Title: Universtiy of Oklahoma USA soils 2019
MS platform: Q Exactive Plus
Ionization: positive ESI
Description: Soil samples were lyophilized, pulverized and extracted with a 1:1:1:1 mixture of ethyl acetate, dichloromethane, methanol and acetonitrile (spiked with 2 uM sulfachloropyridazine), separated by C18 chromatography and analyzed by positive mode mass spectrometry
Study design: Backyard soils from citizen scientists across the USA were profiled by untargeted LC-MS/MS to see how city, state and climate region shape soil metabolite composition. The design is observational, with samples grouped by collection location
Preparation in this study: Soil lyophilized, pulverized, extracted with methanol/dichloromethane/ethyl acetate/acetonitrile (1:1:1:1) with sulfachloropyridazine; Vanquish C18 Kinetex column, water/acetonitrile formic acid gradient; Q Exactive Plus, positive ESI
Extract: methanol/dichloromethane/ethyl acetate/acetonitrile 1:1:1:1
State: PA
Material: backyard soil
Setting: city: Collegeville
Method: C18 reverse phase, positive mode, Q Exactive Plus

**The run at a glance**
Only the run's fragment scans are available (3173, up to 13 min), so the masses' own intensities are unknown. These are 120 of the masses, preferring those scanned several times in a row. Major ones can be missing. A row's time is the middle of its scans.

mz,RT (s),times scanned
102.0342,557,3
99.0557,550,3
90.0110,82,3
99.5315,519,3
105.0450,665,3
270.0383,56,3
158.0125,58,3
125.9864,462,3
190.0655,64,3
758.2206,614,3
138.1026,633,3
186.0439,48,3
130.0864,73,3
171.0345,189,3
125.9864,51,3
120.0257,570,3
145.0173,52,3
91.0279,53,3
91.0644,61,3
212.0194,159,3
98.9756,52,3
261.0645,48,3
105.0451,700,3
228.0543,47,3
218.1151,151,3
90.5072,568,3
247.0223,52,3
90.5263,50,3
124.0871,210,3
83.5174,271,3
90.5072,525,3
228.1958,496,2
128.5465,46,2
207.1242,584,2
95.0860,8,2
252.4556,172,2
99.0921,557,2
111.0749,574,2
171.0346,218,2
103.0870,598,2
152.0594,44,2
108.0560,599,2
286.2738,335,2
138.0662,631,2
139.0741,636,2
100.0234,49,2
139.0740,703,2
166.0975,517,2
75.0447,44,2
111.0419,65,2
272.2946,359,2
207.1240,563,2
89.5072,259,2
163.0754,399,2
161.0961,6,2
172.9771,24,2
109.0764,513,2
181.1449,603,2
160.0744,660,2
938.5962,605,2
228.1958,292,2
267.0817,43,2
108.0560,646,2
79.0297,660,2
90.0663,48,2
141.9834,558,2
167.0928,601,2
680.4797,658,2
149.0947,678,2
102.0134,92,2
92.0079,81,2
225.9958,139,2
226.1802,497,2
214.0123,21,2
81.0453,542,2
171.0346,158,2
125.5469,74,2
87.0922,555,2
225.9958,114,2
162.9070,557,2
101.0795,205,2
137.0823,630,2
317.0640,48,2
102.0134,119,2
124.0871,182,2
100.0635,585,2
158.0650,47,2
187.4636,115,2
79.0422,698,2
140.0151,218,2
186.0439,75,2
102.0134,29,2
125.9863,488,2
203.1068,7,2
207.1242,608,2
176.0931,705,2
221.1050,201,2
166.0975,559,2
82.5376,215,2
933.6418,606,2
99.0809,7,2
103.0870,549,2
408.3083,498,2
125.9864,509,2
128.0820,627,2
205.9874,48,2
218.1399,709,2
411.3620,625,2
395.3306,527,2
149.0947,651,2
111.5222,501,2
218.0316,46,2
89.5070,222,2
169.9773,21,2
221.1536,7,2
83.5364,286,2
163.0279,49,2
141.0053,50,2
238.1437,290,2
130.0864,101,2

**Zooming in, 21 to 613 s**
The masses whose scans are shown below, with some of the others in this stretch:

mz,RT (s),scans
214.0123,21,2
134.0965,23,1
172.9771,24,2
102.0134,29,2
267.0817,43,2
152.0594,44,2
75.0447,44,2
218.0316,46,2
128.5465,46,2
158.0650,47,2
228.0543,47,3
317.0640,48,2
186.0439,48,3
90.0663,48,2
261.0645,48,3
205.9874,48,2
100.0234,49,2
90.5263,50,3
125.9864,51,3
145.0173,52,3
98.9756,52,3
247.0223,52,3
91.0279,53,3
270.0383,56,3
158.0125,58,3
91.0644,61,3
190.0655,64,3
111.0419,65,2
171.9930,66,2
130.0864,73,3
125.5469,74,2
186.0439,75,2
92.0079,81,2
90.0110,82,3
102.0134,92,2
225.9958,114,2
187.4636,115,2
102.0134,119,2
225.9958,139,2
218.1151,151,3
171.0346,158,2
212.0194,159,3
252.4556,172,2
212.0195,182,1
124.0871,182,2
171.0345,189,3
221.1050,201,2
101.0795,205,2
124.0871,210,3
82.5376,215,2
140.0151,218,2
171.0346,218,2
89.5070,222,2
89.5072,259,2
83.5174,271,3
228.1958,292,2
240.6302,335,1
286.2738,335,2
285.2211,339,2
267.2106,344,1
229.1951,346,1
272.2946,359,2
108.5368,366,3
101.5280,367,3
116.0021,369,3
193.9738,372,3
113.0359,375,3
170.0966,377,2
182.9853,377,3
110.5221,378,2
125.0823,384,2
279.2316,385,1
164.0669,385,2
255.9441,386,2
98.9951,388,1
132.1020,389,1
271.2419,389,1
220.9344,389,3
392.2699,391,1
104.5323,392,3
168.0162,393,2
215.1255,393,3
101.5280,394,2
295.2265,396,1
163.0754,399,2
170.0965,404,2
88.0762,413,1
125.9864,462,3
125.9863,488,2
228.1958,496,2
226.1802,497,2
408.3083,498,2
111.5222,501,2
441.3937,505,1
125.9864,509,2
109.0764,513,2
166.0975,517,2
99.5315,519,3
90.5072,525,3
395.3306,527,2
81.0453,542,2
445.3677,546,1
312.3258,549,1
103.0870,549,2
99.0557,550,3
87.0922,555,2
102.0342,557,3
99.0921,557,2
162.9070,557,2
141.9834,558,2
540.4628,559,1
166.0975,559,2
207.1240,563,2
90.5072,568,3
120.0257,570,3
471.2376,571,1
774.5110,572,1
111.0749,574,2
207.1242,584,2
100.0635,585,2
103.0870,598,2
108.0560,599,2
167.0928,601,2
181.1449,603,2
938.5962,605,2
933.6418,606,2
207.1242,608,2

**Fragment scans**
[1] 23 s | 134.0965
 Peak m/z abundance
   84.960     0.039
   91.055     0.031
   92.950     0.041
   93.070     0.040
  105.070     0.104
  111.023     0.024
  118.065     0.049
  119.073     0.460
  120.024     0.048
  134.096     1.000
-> Ion formula C9H12N+; adduct and structure open. Estimated probability 1.00.
Assigned peaks: m/z 134.096 C9H12N+ (precursor); m/z 119.073 C8H9N+•; m/z 118.065 C8H8N+ (CH4 lost); m/z 105.070 C8H9+ (CH3N lost); m/z 93.070 C7H9+ (C2H3N lost); m/z 91.055 C7H7+ (C2H5N lost)

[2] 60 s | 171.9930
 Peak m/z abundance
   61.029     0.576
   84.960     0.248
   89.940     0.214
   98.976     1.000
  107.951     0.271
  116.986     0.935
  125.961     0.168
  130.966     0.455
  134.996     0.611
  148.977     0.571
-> Likely inorganic or metal-containing ion. Estimated probability 0.80.

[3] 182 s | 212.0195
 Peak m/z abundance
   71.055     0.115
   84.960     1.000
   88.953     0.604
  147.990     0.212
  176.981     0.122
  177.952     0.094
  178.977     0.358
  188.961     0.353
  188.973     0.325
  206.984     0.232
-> Likely inorganic or metal-containing ion. Estimated probability 0.80.

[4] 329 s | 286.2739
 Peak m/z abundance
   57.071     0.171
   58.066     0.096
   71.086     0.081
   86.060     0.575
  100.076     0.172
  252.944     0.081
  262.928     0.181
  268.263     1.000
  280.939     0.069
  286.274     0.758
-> Ion C17H36NO2+, likely [M+H]+ of C17H35NO2; structure open. Estimated probability 0.88.
Assigned peaks: m/z 286.274 C17H36NO2+ (precursor); m/z 268.263 C17H34NO+ (H2O lost); m/z 100.076 C5H10NO+; m/z 86.060 C4H8NO+; m/z 71.086 C5H11+; m/z 58.066 C3H8N+; m/z 57.071 C4H9+

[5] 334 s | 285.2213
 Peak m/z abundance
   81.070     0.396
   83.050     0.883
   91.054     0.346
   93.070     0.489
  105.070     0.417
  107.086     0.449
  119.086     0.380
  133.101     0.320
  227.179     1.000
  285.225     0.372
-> Ion formula C20H29O+; adduct and structure open. Estimated probability 1.00.
Assigned peaks: m/z 285.225 C20H29O+ (precursor); m/z 227.179 C17H23+ (C3H6O lost); m/z 133.101 C10H13+; m/z 119.086 C9H11+; m/z 107.086 C8H11+; m/z 105.070 C8H9+; m/z 93.070 C7H9+; m/z 91.054 C7H7+; m/z 83.050 C5H7O+; m/z 81.070 C6H9+

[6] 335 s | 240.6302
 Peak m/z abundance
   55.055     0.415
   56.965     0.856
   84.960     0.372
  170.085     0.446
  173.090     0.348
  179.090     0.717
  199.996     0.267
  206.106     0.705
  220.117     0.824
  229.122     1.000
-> Unknown.

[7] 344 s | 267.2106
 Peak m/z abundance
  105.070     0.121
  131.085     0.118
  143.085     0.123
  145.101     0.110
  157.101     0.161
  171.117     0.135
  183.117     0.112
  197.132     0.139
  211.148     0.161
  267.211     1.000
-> Ion formula C20H27+; adduct and structure open. Estimated probability 1.00.
Assigned peaks: m/z 267.211 C20H27+ (precursor); m/z 211.148 C16H19+ (C4H8 lost); m/z 197.132 C15H17+ (C5H10 lost); m/z 183.117 C14H15+ (C6H12 lost); m/z 171.117 C13H15+ (C7H12 lost); m/z 157.101 C12H13+; m/z 145.101 C11H13+; m/z 143.085 C11H11+; m/z 131.085 C10H11+; m/z 105.070 C8H9+

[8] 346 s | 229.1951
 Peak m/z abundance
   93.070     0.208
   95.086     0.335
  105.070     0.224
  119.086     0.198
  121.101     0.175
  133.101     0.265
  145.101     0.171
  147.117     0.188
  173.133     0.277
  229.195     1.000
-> Ion formula C17H25+; adduct and structure open. Estimated probability 0.99.
Assigned peaks: m/z 229.195 C17H25+ (precursor); m/z 173.133 C13H17+ (C4H8 lost); m/z 147.117 C11H15+ (C6H10 lost); m/z 145.101 C11H13+ (C6H12 lost); m/z 133.101 C10H13+ (C7H12 lost); m/z 121.101 C9H13+; m/z 119.086 C9H11+; m/z 105.070 C8H9+; m/z 95.086 C7H11+; m/z 93.070 C7H9+

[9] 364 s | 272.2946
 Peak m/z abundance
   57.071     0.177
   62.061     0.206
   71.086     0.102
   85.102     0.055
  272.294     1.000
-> Ion C17H38NO+, likely [M+H]+ of C17H37NO; structure open. Estimated probability 0.99.
Structure candidates for C17H37NO [M+H]+, most likely first: CCCCCCCCCCCCCC(C)NCCO (in silico): 0.12; 2-pentadecoxyethanamine, CCCCCCCCCCCCCCCOCCN: 0.10; not listed: 0.78
Assigned peaks: m/z 272.294 C17H38NO+ (precursor); m/z 85.102 C6H13+; m/z 71.086 C5H11+; m/z 62.061 C2H8NO+; m/z 57.071 C4H9+

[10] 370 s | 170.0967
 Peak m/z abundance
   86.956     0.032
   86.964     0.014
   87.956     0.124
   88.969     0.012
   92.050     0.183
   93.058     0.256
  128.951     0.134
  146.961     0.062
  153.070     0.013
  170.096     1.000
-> Ion formula C12H12N+; adduct and structure open. Estimated probability 1.00. Class: Benzene and substituted derivatives.
Assigned peaks: m/z 170.096 C12H12N+ (precursor); m/z 153.070 C12H9+ (NH3 lost); m/z 93.058 C6H7N+•; m/z 92.050 C6H6N+ (C6H6 lost)

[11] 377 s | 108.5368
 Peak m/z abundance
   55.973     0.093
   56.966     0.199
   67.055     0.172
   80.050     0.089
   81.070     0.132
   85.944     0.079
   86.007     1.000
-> Unknown.

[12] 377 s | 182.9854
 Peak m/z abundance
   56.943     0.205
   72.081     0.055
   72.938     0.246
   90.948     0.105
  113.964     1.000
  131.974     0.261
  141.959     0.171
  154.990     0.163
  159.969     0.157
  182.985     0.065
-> Likely inorganic or metal-containing ion. Estimated probability 0.80.

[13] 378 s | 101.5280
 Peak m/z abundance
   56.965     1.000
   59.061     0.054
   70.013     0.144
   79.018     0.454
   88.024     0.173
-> Unknown.

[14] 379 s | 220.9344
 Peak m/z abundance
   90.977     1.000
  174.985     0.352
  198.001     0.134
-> Likely inorganic or metal-containing ion. This scan alone may not settle the call. Estimated probability 0.78.

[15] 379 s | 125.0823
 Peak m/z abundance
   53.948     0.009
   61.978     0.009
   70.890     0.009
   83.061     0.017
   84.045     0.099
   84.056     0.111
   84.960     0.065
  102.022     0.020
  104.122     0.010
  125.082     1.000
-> Ion formula C5H9N4+; adduct and structure open.

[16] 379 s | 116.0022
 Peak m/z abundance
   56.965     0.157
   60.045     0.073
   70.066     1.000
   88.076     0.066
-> No annotation.

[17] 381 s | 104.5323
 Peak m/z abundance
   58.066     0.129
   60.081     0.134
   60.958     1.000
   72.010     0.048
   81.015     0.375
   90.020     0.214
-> Unassigned.

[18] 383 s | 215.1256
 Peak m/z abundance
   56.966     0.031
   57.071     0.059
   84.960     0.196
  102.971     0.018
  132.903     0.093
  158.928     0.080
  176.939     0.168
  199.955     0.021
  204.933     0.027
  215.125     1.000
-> Likely inorganic or metal-containing ion. This scan alone may not settle the call. Estimated probability 0.78.

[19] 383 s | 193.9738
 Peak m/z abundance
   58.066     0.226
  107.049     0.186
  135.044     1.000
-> No annotation.

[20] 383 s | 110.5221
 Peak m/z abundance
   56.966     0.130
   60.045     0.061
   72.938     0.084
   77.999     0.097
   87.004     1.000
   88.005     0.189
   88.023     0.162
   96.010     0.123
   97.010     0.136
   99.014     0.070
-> Not annotated.

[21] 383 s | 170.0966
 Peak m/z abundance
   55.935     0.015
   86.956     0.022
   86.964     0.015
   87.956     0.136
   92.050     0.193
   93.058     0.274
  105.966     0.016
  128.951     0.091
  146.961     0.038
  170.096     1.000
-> Ion formula C12H12N+; adduct and structure open. Estimated probability 1.00. Class: Benzene and substituted derivatives.
Assigned peaks: m/z 170.096 C12H12N+ (precursor); m/z 93.058 C6H7N+•; m/z 92.050 C6H6N+ (C6H6 lost)

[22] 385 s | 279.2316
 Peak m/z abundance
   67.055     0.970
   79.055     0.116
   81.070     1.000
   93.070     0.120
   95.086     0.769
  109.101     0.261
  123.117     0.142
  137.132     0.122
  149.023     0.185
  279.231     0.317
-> Ion formula C18H31O2+; adduct and structure open. Estimated probability 1.00. Class: Fatty Acyls.
Assigned peaks: m/z 279.231 C18H31O2+ (precursor); m/z 137.132 C10H17+; m/z 123.117 C9H15+; m/z 109.101 C8H13+; m/z 95.086 C7H11+; m/z 93.070 C7H9+; m/z 81.070 C6H9+; m/z 79.055 C6H7+; m/z 67.055 C5H7+

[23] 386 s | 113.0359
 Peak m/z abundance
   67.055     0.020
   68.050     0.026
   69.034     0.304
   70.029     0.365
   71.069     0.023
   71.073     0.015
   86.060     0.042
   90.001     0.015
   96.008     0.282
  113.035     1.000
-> [M+H]+ of C4H4N2O2; best candidate, uncertain: Uracil, O=c1cc[nH]c(=O)[nH]1. Estimated probability 0.52.
Structure candidates for C4H4N2O2 [M+H]+, most likely first: Uracil, O=c1cc[nH]c(=O)[nH]1: 0.52; not listed: 0.48
Assigned peaks: m/z 113.035 C4H5N2O2+ (precursor); m/z 96.008 C4H2NO2+ (NH3 lost); m/z 70.029 C3H4NO+ (HNCO lost)

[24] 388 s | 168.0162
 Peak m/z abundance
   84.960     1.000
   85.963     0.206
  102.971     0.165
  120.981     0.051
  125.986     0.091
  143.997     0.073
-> Likely inorganic or metal-containing ion. Estimated probability 0.80.

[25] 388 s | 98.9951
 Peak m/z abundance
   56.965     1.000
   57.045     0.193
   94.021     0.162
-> Likely inorganic or metal-containing ion. This scan alone may not settle the call. Estimated probability 0.78.

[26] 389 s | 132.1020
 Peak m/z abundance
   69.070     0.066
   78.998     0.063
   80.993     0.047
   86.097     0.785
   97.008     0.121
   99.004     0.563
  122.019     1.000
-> Ion formula C6H14NO2+; adduct and structure open. Much of the strong signal is not assigned to this ion.

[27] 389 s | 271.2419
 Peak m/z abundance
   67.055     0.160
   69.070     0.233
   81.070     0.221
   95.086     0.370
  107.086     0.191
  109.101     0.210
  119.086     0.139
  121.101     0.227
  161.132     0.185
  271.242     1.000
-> Ion formula C20H31+; adduct and structure open. Estimated probability 1.00.
Assigned peaks: m/z 271.242 C20H31+ (precursor); m/z 161.132 C12H17+; m/z 121.101 C9H13+; m/z 119.086 C9H11+; m/z 109.101 C8H13+; m/z 107.086 C8H11+; m/z 95.086 C7H11+; m/z 81.070 C6H9+; m/z 69.070 C5H9+; m/z 67.055 C5H7+

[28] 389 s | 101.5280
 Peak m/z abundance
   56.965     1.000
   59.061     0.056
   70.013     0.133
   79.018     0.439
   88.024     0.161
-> No annotation.

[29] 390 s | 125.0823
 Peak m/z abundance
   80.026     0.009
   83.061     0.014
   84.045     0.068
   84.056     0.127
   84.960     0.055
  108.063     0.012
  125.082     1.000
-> Small ions: 84.045 C4H6NO+, 83.061 C4H7N2+.

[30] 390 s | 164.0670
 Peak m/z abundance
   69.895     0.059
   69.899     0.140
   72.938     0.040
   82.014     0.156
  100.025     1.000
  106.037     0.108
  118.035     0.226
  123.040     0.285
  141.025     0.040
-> Reads as magnesium adduct ion (MgC6H10N3O+). Estimated probability 0.56.

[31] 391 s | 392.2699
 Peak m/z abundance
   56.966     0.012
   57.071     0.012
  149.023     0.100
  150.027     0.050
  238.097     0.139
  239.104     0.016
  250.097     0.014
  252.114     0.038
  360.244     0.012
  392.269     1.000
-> Best ion formula, uncertain: C25H34N3O+. Estimated probability 0.65.
Structure candidates for C25H33N3O [M+H]+, most likely first: Metacycloprodigiosin, CCC1CCCCCCCCc2cc1c(C=C1N=C(c3ccc[nH]3)C=C1OC)[nH]2: 0.08; CCCCC1CCCCCCc2[nH]c(C=C3N=C(c4ccc[nH]4)C=C3OC)cc21: 0.06; CCCCC1CCCCCCc2cc1c(C=C1N=C(c3ccc[nH]3)C=C1OC)[nH]2: 0.05; C=CCCCCCCCCCc1ccc(C=C2N=C(c3ccc[nH]3)C=C2OC)[nH]1: 0.03; 2-(benzotriazol-2-yl)-6-dodec-1-en-3-yl-4-methylphenol, C=CC(CCCCCCCCC)c1cc(C)cc(-n2nc3ccccc3n2)c1O: 0.03; not listed: 0.75
Assigned peaks: m/z 392.269 C25H34N3O+ (precursor); m/z 360.244 C24H30N3+ (CH4O lost); m/z 252.114 C15H14N3O+; m/z 250.097 C15H12N3O+; m/z 238.097 C14H12N3O+; m/z 57.071 C4H9+

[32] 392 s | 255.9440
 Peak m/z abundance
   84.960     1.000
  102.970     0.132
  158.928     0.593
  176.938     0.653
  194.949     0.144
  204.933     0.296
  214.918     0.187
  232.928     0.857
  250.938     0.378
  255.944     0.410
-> Likely inorganic or metal-containing ion. Estimated probability 0.80.

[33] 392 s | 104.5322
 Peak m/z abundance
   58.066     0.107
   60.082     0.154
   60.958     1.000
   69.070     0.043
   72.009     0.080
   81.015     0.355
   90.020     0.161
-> Unassigned.

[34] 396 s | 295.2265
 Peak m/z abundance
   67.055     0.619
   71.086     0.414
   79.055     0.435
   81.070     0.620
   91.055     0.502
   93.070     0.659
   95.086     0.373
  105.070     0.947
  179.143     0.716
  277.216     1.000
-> Ion C18H31O3+, likely [M+H]+ of C18H30O3; structure open. Estimated probability 0.90.
Assigned peaks: m/z 277.216 C18H29O2+ (H2O lost); m/z 179.143 C12H19O+; m/z 105.070 C8H9+; m/z 95.086 C7H11+; m/z 93.070 C7H9+; m/z 91.055 C7H7+; m/z 81.070 C6H9+; m/z 79.055 C6H7+; m/z 71.086 C5H11+; m/z 67.055 C5H7+

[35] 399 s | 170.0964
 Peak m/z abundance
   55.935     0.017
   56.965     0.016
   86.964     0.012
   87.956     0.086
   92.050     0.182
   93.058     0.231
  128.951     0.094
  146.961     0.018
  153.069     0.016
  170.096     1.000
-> Ion formula C12H12N+; adduct and structure open. Estimated probability 1.00.
Assigned peaks: m/z 170.096 C12H12N+ (precursor); m/z 153.069 C12H9+ (NH3 lost); m/z 93.058 C6H7N+•; m/z 92.050 C6H6N+ (C6H6 lost)

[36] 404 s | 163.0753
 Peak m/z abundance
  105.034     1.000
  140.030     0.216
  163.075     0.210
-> Ion formula C10H11O2+; adduct and structure open. Estimated probability 0.94.
Structure candidates, most likely first: 3-hydroxypropyl benzoate, O=C(OCCCO)c1ccccc1 as [M+H-H2O]+: 0.05; Benzoylacetone, CC(=O)CC(=O)c1ccccc1 as [M+H]+: 0.05; Allyl benzoate, C=CCOC(=O)c1ccccc1 as [M+H]+: 0.04; not listed: 0.86
Assigned peaks: m/z 163.075 C10H11O2+ (precursor); m/z 105.034 C7H5O+ (C3H6O lost)

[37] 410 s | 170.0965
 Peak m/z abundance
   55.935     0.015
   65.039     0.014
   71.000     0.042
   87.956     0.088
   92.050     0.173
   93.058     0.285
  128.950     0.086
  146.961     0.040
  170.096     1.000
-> Ion formula C12H12N+; adduct and structure open. Estimated probability 1.00. Class: Benzene and substituted derivatives.
Assigned peaks: m/z 170.096 C12H12N+ (precursor); m/z 93.058 C6H7N+•; m/z 92.050 C6H6N+ (C6H6 lost); m/z 65.039 C5H5+

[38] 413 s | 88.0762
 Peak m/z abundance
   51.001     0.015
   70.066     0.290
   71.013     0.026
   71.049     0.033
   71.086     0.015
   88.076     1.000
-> Ion C4H10NO+, likely [M+H]+ of C4H9NO; structure open. Estimated probability 0.93.
Structure candidates for C4H9NO [M+H]+, most likely first: 3-iminobutan-2-ol, CC(=N)C(C)O: 0.13; 4-iminobutan-2-ol, CC(O)CC=N: 0.08; 4-iminobutan-1-ol, N=CCCCO: 0.05; not listed: 0.74
Assigned peaks: m/z 88.076 C4H10NO+ (precursor); m/z 71.049 C4H7O+ (NH3 lost); m/z 70.066 C4H8N+ (H2O lost)

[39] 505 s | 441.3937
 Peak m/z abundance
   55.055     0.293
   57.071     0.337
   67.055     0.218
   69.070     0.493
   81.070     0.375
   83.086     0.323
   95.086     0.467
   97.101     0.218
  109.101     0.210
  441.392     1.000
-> Ion C27H53O4+, likely [M+H]+ of C27H52O4; structure open. Estimated probability 0.95. Class: Fatty Acyls.
Assigned peaks: m/z 441.392 C27H53O4+ (precursor); m/z 109.101 C8H13+; m/z 97.101 C7H13+; m/z 95.086 C7H11+; m/z 83.086 C6H11+; m/z 81.070 C6H9+; m/z 69.070 C5H9+; m/z 67.055 C5H7+; m/z 57.071 C4H9+; m/z 55.055 C4H7+

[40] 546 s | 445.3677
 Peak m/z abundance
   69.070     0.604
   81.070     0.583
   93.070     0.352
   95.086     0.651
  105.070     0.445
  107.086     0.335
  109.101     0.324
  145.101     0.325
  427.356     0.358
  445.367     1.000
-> Ion formula C29H49O3+; adduct and structure open. Estimated probability 1.00.
Assigned peaks: m/z 445.367 C29H49O3+ (precursor); m/z 427.356 C29H47O2+ (H2O lost); m/z 145.101 C11H13+; m/z 109.101 C8H13+; m/z 107.086 C8H11+; m/z 105.070 C8H9+; m/z 95.086 C7H11+; m/z 93.070 C7H9+; m/z 81.070 C6H9+; m/z 69.070 C5H9+

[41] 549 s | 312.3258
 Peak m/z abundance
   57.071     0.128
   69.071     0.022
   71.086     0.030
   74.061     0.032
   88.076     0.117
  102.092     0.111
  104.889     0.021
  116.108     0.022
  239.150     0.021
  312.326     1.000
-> Ion C20H42NO+, likely [M+H]+ of C20H41NO; structure open. Estimated probability 0.94. Class: Fatty Acyls.
Structure candidates for C20H41NO [M+H]+, most likely first: Icosanamide, CCCCCCCCCCCCCCCCCCCC(N)=O: 0.33; not listed: 0.67
Assigned peaks: m/z 312.326 C20H42NO+ (precursor); m/z 116.108 C6H14NO+; m/z 102.092 C5H12NO+; m/z 88.076 C4H10NO+; m/z 74.061 C3H8NO+; m/z 71.086 C5H11+; m/z 69.071 C5H9+; m/z 57.071 C4H9+

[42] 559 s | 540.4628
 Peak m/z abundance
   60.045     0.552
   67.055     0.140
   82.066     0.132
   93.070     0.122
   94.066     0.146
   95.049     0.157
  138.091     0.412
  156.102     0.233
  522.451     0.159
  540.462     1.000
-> Best ion formula, uncertain: C32H62NO5+. This scan alone may not settle the call. Estimated probability 0.81.
Assigned peaks: m/z 540.462 C32H62NO5+ (precursor); m/z 522.451 C32H60NO4+ (H2O lost); m/z 156.102 C8H14NO2+; m/z 95.049 C6H7O+; m/z 93.070 C7H9+; m/z 67.055 C5H7+

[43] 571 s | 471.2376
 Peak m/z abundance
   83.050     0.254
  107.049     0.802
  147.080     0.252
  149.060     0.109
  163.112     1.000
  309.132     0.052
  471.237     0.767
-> Ion formula C27H35O7+; adduct and structure open. Estimated probability 0.97.
Assigned peaks: m/z 471.237 C27H35O7+ (precursor); m/z 163.112 C11H15O+; m/z 149.060 C9H9O2+; m/z 147.080 C10H11O+; m/z 107.049 C7H7O+; m/z 83.050 C5H7O+

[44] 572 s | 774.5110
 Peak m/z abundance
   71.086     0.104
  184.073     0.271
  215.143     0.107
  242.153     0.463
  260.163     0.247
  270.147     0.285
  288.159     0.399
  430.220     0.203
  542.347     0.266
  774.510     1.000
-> Level 3: PC 36:8 | C44H72NO8P | [M+H]+.
Assigned peaks: m/z 774.510 C44H73NO8P+ (precursor); m/z 270.147 C10H25NO5P+; m/z 242.153 C16H20NO+; m/z 215.143 C15H19O+; m/z 184.073 C5H15NO4P+; m/z 71.086 C5H11+

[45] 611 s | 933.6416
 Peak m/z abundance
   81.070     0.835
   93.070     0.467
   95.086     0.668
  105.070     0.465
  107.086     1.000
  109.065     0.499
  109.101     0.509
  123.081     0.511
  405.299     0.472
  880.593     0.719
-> Small ions: 123.081 C8H11O+, 109.101 C8H13+, 109.065 C7H9O+, 107.086 C8H11+, 105.070 C8H9+, 95.086 C7H11+, 93.070 C7H9+, 81.070 C6H9+.

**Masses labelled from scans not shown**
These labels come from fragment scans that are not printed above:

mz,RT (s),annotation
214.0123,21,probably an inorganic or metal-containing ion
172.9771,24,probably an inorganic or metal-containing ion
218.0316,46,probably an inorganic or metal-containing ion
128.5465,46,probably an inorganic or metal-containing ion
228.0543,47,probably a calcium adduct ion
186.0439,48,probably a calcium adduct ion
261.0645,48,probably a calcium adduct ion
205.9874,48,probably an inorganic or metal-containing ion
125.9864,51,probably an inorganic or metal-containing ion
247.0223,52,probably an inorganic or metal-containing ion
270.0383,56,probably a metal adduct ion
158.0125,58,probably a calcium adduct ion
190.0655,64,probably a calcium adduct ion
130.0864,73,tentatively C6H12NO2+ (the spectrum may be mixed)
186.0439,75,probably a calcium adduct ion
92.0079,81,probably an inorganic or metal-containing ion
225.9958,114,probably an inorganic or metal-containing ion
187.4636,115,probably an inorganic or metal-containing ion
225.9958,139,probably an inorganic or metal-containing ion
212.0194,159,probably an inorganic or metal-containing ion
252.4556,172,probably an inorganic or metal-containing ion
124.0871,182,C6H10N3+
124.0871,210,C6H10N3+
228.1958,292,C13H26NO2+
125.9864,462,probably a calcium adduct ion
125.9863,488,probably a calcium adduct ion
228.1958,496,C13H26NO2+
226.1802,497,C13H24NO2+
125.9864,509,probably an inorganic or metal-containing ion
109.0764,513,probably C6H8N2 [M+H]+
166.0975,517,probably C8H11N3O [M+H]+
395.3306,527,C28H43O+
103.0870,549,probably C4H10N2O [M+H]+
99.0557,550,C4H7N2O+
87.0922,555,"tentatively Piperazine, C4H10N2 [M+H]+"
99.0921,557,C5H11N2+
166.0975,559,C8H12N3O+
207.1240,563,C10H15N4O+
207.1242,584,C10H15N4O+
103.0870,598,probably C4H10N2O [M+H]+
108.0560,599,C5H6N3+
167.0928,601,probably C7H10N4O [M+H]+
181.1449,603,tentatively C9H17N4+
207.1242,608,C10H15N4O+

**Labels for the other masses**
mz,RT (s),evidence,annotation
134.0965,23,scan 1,C9H12N+
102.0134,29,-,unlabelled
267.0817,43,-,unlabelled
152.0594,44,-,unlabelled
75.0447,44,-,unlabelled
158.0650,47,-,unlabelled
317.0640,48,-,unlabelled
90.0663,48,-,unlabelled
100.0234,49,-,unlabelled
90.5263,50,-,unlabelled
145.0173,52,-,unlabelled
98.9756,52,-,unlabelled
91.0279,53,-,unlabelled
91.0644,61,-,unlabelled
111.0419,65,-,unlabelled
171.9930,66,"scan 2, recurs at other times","probably an inorganic or metal-containing ion (perhaps background, or a peak's tail)"
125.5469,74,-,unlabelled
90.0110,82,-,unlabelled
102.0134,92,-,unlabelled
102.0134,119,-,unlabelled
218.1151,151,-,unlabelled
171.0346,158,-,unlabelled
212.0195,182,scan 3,probably an inorganic or metal-containing ion
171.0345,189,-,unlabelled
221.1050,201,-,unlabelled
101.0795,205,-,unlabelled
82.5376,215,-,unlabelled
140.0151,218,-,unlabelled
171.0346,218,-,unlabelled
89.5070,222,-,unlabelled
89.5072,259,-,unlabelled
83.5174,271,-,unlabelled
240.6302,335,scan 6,unlabelled
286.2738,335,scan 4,probably C17H35NO2 [M+H]+
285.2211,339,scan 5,C20H29O+
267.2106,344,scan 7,C20H27+
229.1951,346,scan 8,C17H25+
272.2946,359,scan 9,probably C17H37NO [M+H]+
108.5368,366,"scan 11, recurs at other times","unlabelled (perhaps background, or a peak's tail)"
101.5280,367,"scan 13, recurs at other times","unlabelled (perhaps background, or a peak's tail)"
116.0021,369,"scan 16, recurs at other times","unlabelled (perhaps background, or a peak's tail)"
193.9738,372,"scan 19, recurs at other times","unlabelled (perhaps background, or a peak's tail)"
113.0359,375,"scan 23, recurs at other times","tentatively Uracil, C4H4N2O2 [M+H]+ (perhaps background, or a peak's tail)"
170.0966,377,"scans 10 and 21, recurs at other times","C12H12N+ (perhaps background, or a peak's tail)"
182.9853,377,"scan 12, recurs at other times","probably an inorganic or metal-containing ion (perhaps background, or a peak's tail)"
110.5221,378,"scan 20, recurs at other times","unlabelled (perhaps background, or a peak's tail)"
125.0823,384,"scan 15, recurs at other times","probably C5H9N4+ (perhaps background, or a peak's tail)"
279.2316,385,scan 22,C18H31O2+
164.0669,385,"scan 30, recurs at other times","probably a magnesium adduct ion (perhaps background, or a peak's tail)"
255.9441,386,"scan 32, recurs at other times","probably an inorganic or metal-containing ion (perhaps background, or a peak's tail)"
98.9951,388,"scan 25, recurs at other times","probably an inorganic or metal-containing ion (perhaps background, or a peak's tail)"
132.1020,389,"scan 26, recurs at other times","probably C6H14NO2+ (the spectrum may be mixed) (perhaps background, or a peak's tail)"
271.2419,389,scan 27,C20H31+
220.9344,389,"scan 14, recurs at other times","probably an inorganic or metal-containing ion (perhaps background, or a peak's tail)"
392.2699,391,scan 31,tentatively C25H34N3O+
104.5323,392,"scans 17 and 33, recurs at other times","unlabelled (perhaps background, or a peak's tail)"
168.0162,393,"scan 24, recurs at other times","probably an inorganic or metal-containing ion (perhaps background, or a peak's tail)"
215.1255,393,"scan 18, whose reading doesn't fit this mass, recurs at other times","unlabelled (perhaps background, or a peak's tail)"
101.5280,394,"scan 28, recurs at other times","unlabelled (perhaps background, or a peak's tail)"
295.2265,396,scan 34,probably C18H30O3 [M+H]+
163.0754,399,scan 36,C10H11O2+
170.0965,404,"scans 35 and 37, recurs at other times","C12H12N+ (perhaps background, or a peak's tail)"
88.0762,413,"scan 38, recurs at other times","probably C4H9NO [M+H]+ (perhaps background, or a peak's tail)"
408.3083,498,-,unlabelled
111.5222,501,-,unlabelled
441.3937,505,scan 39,probably C27H52O4 [M+H]+
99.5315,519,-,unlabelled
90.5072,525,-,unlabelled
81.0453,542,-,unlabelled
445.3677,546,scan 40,C29H49O3+
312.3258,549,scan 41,probably C20H41NO [M+H]+
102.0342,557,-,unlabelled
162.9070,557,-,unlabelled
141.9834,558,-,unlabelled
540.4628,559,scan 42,tentatively C32H62NO5+
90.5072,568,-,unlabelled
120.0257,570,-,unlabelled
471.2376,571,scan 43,C27H35O7+
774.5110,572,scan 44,"PC 36:8, C44H72NO8P [M+H]+"
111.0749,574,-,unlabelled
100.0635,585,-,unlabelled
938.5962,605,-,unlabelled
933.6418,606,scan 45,unlabelled